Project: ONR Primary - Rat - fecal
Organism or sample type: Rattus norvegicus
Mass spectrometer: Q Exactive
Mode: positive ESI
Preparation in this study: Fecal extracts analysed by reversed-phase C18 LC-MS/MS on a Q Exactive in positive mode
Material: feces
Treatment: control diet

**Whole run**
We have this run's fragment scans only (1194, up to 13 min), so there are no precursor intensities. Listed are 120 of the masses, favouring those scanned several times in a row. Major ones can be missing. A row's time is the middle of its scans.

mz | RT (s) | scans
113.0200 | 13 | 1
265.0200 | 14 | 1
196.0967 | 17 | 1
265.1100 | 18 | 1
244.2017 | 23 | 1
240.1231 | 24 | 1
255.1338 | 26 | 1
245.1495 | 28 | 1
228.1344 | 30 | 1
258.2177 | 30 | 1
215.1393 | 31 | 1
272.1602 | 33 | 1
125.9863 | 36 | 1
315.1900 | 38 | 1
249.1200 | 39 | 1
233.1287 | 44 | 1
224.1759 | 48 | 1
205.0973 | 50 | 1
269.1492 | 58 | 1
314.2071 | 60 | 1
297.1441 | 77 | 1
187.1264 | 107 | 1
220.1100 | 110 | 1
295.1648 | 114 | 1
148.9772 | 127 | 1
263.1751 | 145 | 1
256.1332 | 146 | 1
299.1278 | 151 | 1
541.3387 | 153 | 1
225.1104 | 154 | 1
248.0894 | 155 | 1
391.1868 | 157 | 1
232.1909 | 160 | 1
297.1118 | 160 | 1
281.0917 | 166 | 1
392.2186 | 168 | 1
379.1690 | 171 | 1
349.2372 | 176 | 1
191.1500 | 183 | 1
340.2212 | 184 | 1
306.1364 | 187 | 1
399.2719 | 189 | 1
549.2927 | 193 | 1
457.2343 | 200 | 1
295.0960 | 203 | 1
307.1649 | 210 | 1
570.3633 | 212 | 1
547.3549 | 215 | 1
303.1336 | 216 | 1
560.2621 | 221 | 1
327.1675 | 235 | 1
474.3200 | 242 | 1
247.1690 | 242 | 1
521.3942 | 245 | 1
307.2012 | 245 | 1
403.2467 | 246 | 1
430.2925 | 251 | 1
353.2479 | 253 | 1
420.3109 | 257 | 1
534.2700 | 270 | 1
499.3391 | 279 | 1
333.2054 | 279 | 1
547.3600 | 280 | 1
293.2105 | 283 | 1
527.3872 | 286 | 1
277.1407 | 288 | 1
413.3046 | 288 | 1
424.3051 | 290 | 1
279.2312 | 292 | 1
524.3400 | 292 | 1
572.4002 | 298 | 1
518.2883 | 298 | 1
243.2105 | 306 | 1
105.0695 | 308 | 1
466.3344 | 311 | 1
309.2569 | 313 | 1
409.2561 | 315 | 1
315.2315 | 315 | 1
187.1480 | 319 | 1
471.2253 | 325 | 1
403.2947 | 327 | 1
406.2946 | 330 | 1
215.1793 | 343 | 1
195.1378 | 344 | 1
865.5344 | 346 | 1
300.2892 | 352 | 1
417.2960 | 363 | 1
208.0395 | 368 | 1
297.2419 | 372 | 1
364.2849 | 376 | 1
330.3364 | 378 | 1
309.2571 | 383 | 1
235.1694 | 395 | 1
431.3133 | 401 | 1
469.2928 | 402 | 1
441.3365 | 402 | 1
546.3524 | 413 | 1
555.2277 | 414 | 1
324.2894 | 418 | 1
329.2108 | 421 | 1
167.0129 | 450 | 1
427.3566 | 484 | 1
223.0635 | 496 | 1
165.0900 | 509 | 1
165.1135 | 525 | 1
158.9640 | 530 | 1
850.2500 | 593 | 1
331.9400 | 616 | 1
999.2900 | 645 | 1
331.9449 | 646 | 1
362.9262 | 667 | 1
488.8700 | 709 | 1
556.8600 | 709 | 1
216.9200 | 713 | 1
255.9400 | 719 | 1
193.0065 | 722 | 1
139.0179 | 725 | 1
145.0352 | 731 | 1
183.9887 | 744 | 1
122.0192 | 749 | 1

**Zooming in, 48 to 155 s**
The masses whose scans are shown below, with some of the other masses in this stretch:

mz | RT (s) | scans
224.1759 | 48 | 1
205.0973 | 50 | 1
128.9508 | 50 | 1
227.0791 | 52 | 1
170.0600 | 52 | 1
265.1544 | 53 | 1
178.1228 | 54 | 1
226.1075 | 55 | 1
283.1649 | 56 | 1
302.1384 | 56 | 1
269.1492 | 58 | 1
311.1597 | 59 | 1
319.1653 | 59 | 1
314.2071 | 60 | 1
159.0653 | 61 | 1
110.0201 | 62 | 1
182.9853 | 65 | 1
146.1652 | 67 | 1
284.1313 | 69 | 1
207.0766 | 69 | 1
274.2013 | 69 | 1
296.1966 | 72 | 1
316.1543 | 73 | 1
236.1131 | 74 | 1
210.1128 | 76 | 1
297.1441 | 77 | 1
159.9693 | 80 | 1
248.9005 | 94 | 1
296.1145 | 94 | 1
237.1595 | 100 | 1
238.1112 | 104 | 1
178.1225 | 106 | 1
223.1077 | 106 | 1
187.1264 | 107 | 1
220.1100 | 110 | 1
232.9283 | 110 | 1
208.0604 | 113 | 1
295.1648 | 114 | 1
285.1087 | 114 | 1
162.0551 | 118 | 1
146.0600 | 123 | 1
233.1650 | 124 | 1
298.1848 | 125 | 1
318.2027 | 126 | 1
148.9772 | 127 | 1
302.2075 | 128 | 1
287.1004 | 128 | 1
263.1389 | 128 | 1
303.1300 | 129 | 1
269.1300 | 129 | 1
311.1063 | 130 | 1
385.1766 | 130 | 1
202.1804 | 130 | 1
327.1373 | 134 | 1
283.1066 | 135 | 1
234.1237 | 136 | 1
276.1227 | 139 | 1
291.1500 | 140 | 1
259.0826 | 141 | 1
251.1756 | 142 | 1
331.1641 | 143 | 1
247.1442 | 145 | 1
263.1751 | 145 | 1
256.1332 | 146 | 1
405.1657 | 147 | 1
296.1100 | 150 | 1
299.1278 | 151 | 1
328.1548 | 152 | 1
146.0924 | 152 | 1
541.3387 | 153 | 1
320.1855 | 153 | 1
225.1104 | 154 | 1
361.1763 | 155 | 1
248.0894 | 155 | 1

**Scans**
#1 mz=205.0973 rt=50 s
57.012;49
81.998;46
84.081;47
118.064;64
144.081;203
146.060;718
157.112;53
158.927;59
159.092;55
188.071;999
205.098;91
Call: [M+H]+ of Tryptophan (C11H12N2O2); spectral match. NC(Cc1c[nH]c2ccccc12)C(=O)O The spectrum does not separate it from O=C(O)CNCc1c[nH]c2ccccc12. Class: Indoles and derivatives.
Peak assignments: 118.064: C8H8N+; 144.081: C10H10N+; 146.060: C9H8NO+; 159.092: C10H11N2+; 188.071: C11H10NO2+; 205.098: C11H13N2O2+ precursor

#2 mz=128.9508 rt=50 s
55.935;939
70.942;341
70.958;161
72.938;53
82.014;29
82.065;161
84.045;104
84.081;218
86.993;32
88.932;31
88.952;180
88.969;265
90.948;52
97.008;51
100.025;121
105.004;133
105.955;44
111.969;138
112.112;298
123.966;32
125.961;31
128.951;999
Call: Reads as inorganic or metal-containing ion.

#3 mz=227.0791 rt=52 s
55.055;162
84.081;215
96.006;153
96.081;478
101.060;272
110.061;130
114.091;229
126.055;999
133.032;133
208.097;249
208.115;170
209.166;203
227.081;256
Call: Appears at about the same time as scan 1, and together they fit one molecule, C11H12N2O2, as [M+H]+ there and [M+Na]+ here. So this ion is probably C11H12N2NaO2+.
Peak assignments: 55.055: C4H7+; 84.081: C5H10N+; 96.006: C2H3NNaO2+; 96.081: C6H10N+; 101.060: C5H9O2+; 110.061: C6H8NO+; 126.055: C6H8NO2+; 227.081: C11H12N2NaO2+ precursor
Candidates for C11H12N2O2 [M+Na]+, with the chance of each: Tryptophan, NC(Cc1c[nH]c2ccccc12)C(=O)O (18%); Isotryptophan, NC(Cc1cc2ccccc2[nH]1)C(=O)O (3%); none of these (79%)

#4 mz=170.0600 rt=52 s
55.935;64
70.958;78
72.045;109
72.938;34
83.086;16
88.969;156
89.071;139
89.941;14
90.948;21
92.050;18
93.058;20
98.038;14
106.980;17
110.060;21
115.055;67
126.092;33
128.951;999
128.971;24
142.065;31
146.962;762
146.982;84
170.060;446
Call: Ion formula C11H8NO+; adduct and structure open. Much of the strong signal is not assigned to this ion.

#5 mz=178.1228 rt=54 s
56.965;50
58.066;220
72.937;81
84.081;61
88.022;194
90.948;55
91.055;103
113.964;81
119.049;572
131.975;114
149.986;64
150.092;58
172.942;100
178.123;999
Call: Ion formula C11H16NO+; adduct and structure open. This scan alone may not settle the call.
Peak assignments: 58.066: C3H8N+; 84.081: C5H10N+; 91.055: C7H7+; 119.049: C8H7O+; 150.092: C9H12NO+; 178.123: C11H16NO+ precursor

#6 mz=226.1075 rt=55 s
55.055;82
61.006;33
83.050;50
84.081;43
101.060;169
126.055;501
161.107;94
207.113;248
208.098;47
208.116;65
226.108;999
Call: C11H16NO4+; most likely C11H15NO4 as [M+H]+. No structure assigned.
Peak assignments: 55.055: C4H7+; 83.050: C5H7O+; 84.081: C5H10N+; 101.060: C5H9O2+; 126.055: C6H8NO2+; 208.098: C11H14NO3+; 226.108: C11H16NO4+ precursor
Candidates for C11H15NO4 [M+H]+, with the chance of each: 5-(3-hydroxy-2-methyl-4-oxo-1-pyridinyl)pentanoic acid, Cc1c(O)c(=O)ccn1CCCCC(=O)O (17%); none of these (83%)

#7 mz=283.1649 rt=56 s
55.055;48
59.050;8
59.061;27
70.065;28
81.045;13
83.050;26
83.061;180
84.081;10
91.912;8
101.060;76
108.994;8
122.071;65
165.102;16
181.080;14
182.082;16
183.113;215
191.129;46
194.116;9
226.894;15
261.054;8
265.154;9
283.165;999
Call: Ion formula probably C14H23N2O4+. This ion alone may not settle the call.
Peak assignments: 55.055: C4H7+; 59.061: C2H7N2+; 70.065: C4H8N+; 81.045: C4H5N2+; 83.050: C5H7O+; 83.061: C4H7N2+; 84.081: C5H10N+; 101.060: C5H9O2+; 165.102: C9H13N2O+; 182.082: C9H12NO3+; 183.113: C9H15N2O2+; 265.154: C14H21N2O3+; 283.165: C14H23N2O4+ precursor

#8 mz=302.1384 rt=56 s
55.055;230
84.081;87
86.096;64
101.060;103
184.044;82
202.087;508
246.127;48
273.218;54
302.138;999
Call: Ion formula probably C17H20NO4+. This scan alone may not settle the call.
Peak assignments: 55.055: C4H7+; 84.081: C5H10N+; 86.096: C5H12N+; 101.060: C5H9O2+; 202.087: C12H12NO2+; 302.138: C17H20NO4+ precursor

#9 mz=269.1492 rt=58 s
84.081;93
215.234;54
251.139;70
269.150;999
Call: Ion formula probably C13H21N2O4+.
Peak assignments: 84.081: C5H10N+; 251.139: C13H19N2O3+; 269.150: C13H21N2O4+ precursor

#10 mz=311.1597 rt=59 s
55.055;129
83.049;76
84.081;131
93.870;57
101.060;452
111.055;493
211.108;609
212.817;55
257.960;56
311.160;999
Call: Ranked ion formulas (unconfirmed): C15H23N2O5+, score 0.84. The first would be C15H22N2O5 as [M+H]+. If C15H23N2O5+: fragments: 211.108 C10H15N2O3+, 111.055 C5H7N2O+, 101.060 C5H9O2+, 84.081 C5H10N+, 83.049 C5H7O+, 55.055 C4H7+. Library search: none.

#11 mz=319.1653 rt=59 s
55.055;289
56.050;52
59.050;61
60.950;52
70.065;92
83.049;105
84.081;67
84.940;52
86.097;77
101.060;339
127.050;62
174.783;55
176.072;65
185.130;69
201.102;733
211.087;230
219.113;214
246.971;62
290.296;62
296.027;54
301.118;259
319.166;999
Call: Low-mass fragments fit 127.050 C5H7N2O2+, 101.060 C5H9O2+, 86.097 C5H12N+, 84.081 C5H10N+, 83.049 C5H7O+, 70.065 C4H8N+, 59.050 C3H7O+, 56.050 C3H6N+, 55.055 C4H7+. Ranked ion formulas (unconfirmed): C17H23N2O4+, score 0.38. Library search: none.

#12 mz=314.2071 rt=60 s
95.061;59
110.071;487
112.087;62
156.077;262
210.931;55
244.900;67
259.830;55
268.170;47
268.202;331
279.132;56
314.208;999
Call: Ion formula C15H28N3O4+; adduct and structure open.
Peak assignments: 95.061: C5H7N2+; 110.071: C5H8N3+; 112.087: C5H10N3+; 156.077: C6H10N3O2+; 268.202: C14H26N3O2+; 314.208: C15H28N3O4+ precursor

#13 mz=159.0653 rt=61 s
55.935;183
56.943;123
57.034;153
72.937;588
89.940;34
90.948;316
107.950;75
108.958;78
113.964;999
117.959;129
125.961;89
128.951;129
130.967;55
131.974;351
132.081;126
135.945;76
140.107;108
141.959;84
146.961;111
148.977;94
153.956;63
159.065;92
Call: Ion formula probably C7H11O4+. This spectrum alone may not be enough to confirm it. Much of the strong signal is not assigned to this ion.

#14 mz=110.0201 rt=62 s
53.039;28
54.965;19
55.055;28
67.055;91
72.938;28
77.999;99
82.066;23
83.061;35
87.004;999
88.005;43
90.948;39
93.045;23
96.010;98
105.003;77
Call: Reads as inorganic or metal-containing ion. This scan alone may not settle the call.

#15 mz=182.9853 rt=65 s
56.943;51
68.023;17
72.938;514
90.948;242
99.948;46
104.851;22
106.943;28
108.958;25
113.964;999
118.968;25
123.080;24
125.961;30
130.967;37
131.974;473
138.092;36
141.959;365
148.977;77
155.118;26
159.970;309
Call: Reads as inorganic or metal-containing ion.

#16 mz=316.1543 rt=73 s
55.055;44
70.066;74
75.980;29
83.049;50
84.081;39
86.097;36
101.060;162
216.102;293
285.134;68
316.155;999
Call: Ion formula C18H22NO4+; adduct and structure open.
Peak assignments: 55.055: C4H7+; 70.066: C4H8N+; 83.049: C5H7O+; 84.081: C5H10N+; 86.097: C5H12N+; 101.060: C5H9O2+; 216.102: C13H14NO2+; 316.155: C18H22NO4+ precursor

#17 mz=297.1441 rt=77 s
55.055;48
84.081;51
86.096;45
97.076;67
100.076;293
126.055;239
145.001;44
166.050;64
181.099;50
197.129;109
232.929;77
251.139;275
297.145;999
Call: Ion formula probably C14H21N2O5+.
Peak assignments: 55.055: C4H7+; 84.081: C5H10N+; 86.096: C5H12N+; 97.076: C5H9N2+; 100.076: C5H10NO+; 126.055: C6H8NO2+; 145.001: C4H3NO5+•; 166.050: C8H8NO3+; 197.129: C10H17N2O2+; 251.139: C13H19N2O3+; 297.145: C14H21N2O5+ precursor

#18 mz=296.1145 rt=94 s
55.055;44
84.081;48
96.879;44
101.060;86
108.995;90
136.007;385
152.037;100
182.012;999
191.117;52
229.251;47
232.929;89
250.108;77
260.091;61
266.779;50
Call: C11H22NO6S+; most likely C11H21NO6S as [M+H]+. No structure assigned. Likely class: Carboxylic acids and derivatives.
Peak assignments: 55.055: C4H7+; 84.081: C5H10N+; 101.060: C5H9O2+; 108.995: C2H5O3S+; 136.007: C3H6NO3S+; 152.037: C4H10NO3S+; 182.012: C4H8NO5S+
Candidates for C11H21NO6S [M+H]+, with the chance of each: CCCCCC(=O)CC(NCCS(=O)(=O)O)C(=O)O (in silico) (19%); none of these (81%)

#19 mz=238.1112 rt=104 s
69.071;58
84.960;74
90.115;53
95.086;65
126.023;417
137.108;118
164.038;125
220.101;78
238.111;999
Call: Ion formula C9H20NO4S+; adduct and structure open.
Peak assignments: 69.071: C5H9+; 95.086: C7H11+; 126.023: C2H8NO3S+; 164.038: C5H10NO3S+; 238.111: C9H20NO4S+ precursor

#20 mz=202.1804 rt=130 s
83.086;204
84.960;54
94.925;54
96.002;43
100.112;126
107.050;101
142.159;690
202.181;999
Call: Ion formula C11H24NO2+; adduct and structure open.
Peak assignments: 83.086: C6H11+; 100.112: C6H14N+; 142.159: C9H20N+; 202.181: C11H24NO2+ precursor

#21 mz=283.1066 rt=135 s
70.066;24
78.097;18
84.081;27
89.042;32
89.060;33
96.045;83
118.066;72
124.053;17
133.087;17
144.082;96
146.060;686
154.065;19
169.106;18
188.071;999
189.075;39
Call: Ion formula C16H15N2O3+; adduct and structure open.
Peak assignments: 96.045: C5H6NO+; 118.066: C8H8N+; 144.082: C10H10N+; 146.060: C9H8NO+; 188.071: C11H10NO2+
Candidates for C16H15N2O3 [M]+, with the chance of each: O=C(O)C(Cc1c[nH]c2ccccc12)[n+]1cccc(O)c1 (in silico) (23%); none of these (77%)

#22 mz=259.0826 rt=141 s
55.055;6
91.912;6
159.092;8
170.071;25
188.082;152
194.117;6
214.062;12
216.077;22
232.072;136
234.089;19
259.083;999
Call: C12H11N4O3+; most likely C12H10N4O3 as [M+H]+. No structure assigned. Likely class: Pteridines and derivatives.
Peak assignments: 159.092: C10H11N2+; 170.071: C10H8N3+; 188.082: C10H10N3O+; 214.062: C11H8N3O2+; 216.077: C11H10N3O2+; 232.072: C11H10N3O3+; 259.083: C12H11N4O3+ precursor
Candidates for C12H10N4O3 [M+H]+, with the chance of each: 8-methoxy-7-methyl-1H-benzo[g]pteridine-2,4-dione, COc1cc2nc3[nH]c(=O)[nH]c(=O)c3nc2cc1C (10%); 11-hydroxylumichrome, Cc1cc2nc3[nH]c(=O)[nH]c(=O)c3nc2cc1CO (7%); none of these (83%)

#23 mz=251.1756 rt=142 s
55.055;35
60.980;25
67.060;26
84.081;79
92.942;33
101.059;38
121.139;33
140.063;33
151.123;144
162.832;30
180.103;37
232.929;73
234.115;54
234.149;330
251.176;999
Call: Ion formula C14H23N2O2+; adduct and structure open.
Peak assignments: 55.055: C4H7+; 84.081: C5H10N+; 101.059: C5H9O2+; 140.063: C11H8+•; 151.123: C9H15N2+; 180.103: C10H14NO2+; 234.149: C14H20NO2+; 251.176: C14H23N2O2+ precursor

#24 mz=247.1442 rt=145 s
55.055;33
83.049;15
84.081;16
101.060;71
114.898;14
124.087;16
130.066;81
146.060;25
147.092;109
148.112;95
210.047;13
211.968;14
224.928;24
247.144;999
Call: Ion formula C14H19N2O2+; adduct and structure open.
Peak assignments: 55.055: C4H7+; 83.049: C5H7O+; 84.081: C5H10N+; 101.060: C5H9O2+; 130.066: C9H8N+; 146.060: C9H8NO+; 147.092: C9H11N2+; 148.112: C10H14N+; 247.144: C14H19N2O2+ precursor

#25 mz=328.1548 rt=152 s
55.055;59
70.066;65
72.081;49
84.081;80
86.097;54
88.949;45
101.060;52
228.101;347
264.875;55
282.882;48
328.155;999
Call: Ion formula C19H22NO4+; adduct and structure open.
Peak assignments: 55.055: C4H7+; 70.066: C4H8N+; 72.081: C4H10N+; 84.081: C5H10N+; 86.097: C5H12N+; 101.060: C5H9O2+; 228.101: C14H14NO2+; 328.155: C19H22NO4+ precursor
Candidates for C19H22NO4 [M]+, with the chance of each: COc1cc(C=Cc2cccc[n+]2CCCCC(=O)O)ccc1O (16%); COc1cc(C=Cc2cc[n+](CCCCC(=O)O)cc2)ccc1O (9%); none of these (75%)

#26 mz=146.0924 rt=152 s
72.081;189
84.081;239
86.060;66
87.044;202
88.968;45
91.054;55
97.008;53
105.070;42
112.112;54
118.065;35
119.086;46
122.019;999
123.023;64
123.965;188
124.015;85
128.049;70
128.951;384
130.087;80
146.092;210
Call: Ion formula probably C5H12N3O2+. This spectrum alone may not be enough to confirm it. Much of the strong signal is not assigned to this ion.

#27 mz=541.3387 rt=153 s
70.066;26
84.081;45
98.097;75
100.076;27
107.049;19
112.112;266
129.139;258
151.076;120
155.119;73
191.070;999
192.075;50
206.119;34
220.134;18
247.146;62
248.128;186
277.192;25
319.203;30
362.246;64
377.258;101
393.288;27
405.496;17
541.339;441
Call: C30H45N4O5+; most likely C30H44N4O5 as [M+H]+. No structure assigned.
Peak assignments: 84.081: C5H10N+; 98.097: C6H12N+; 112.112: C7H14N+; 129.139: C7H17N2+; 151.076: C9H11O2+; 155.119: C8H15N2O+; 191.070: C11H11O3+; 248.128: C14H18NO3+; 377.258: C25H33N2O+; 541.339: C30H45N4O5+ precursor

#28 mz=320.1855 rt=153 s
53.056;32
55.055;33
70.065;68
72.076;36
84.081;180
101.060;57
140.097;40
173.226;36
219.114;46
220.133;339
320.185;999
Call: Ion formula C18H26NO4+; adduct and structure open.
Peak assignments: 55.055: C4H7+; 70.065: C4H8N+; 84.081: C5H10N+; 101.060: C5H9O2+; 220.133: C13H18NO2+; 320.185: C18H26NO4+ precursor

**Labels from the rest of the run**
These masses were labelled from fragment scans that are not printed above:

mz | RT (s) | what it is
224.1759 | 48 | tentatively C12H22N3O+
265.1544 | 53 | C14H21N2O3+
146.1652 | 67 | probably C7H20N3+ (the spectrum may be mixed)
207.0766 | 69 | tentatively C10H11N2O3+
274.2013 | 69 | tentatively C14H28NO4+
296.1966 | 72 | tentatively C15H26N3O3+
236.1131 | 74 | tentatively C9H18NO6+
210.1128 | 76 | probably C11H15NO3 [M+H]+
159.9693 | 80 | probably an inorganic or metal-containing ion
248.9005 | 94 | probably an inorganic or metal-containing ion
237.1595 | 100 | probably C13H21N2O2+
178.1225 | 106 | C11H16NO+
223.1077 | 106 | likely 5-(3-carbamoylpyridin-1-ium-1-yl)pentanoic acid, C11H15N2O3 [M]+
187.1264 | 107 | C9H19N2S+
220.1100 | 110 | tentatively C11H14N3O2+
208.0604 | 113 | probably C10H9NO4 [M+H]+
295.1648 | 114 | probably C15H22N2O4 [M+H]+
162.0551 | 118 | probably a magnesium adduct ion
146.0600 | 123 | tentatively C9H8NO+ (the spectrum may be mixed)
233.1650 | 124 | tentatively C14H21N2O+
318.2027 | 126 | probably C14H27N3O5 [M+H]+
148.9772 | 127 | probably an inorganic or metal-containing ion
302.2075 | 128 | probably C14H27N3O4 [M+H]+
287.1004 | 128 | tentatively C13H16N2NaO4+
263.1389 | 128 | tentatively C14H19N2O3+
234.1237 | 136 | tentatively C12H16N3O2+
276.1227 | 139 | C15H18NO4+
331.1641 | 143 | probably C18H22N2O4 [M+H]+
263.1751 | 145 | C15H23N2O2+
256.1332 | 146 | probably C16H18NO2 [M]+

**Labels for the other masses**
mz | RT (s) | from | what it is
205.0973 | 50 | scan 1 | putatively Tryptophan or an isomer, C11H12N2O2 [M+H]+
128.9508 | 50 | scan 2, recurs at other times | probably an inorganic or metal-containing ion (perhaps background, or a peak's tail)
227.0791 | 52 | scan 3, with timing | probably [M+Na]+ of the molecule that gives 205.0973 (putatively Tryptophan or an isomer)
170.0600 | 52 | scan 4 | probably C11H8NO+ (the spectrum may be mixed)
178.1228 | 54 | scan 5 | probably C11H16NO+
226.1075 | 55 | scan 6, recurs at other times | probably C11H15NO4 [M+H]+ (perhaps background, or a peak's tail)
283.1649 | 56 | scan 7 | tentatively C14H23N2O4+
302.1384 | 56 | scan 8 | tentatively C17H20NO4+
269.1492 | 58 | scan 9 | tentatively C13H21N2O4+
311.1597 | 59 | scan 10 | not assigned
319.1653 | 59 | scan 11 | not assigned
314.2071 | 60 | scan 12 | C15H28N3O4+
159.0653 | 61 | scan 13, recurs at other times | tentatively C7H11O4+ (the spectrum may be mixed) (perhaps background, or a peak's tail)
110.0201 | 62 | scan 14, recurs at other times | probably an inorganic or metal-containing ion (perhaps background, or a peak's tail)
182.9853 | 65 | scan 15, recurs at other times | probably an inorganic or metal-containing ion (perhaps background, or a peak's tail)
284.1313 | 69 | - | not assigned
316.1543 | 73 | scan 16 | C18H22NO4+
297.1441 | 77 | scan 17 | tentatively C14H21N2O5+
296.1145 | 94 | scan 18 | probably C11H21NO6S [M+H]+
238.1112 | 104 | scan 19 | C9H20NO4S+
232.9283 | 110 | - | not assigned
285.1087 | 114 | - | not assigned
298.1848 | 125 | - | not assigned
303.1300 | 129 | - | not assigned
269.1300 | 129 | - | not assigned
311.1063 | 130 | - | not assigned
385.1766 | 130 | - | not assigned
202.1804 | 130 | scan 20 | C11H24NO2+
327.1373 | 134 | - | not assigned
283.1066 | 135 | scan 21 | C16H15N2O3+
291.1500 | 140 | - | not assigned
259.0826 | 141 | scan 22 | probably C12H10N4O3 [M+H]+
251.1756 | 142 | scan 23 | C14H23N2O2+
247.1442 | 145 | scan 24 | C14H19N2O2+
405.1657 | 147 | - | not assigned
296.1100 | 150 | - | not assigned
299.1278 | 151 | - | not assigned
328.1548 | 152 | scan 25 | C19H22NO4+
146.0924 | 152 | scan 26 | tentatively C5H12N3O2+ (the spectrum may be mixed)
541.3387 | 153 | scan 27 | probably C30H44N4O5 [M+H]+
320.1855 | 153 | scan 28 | C18H26NO4+
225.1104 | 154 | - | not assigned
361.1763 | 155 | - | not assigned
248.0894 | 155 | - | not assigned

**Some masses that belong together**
- At 50 s, 2 masses probably come from one molecule, putatively Tryptophan or an isomer (C11H12N2O2): 205.0973 [M+H]+ and 227.0791 [M+Na]+.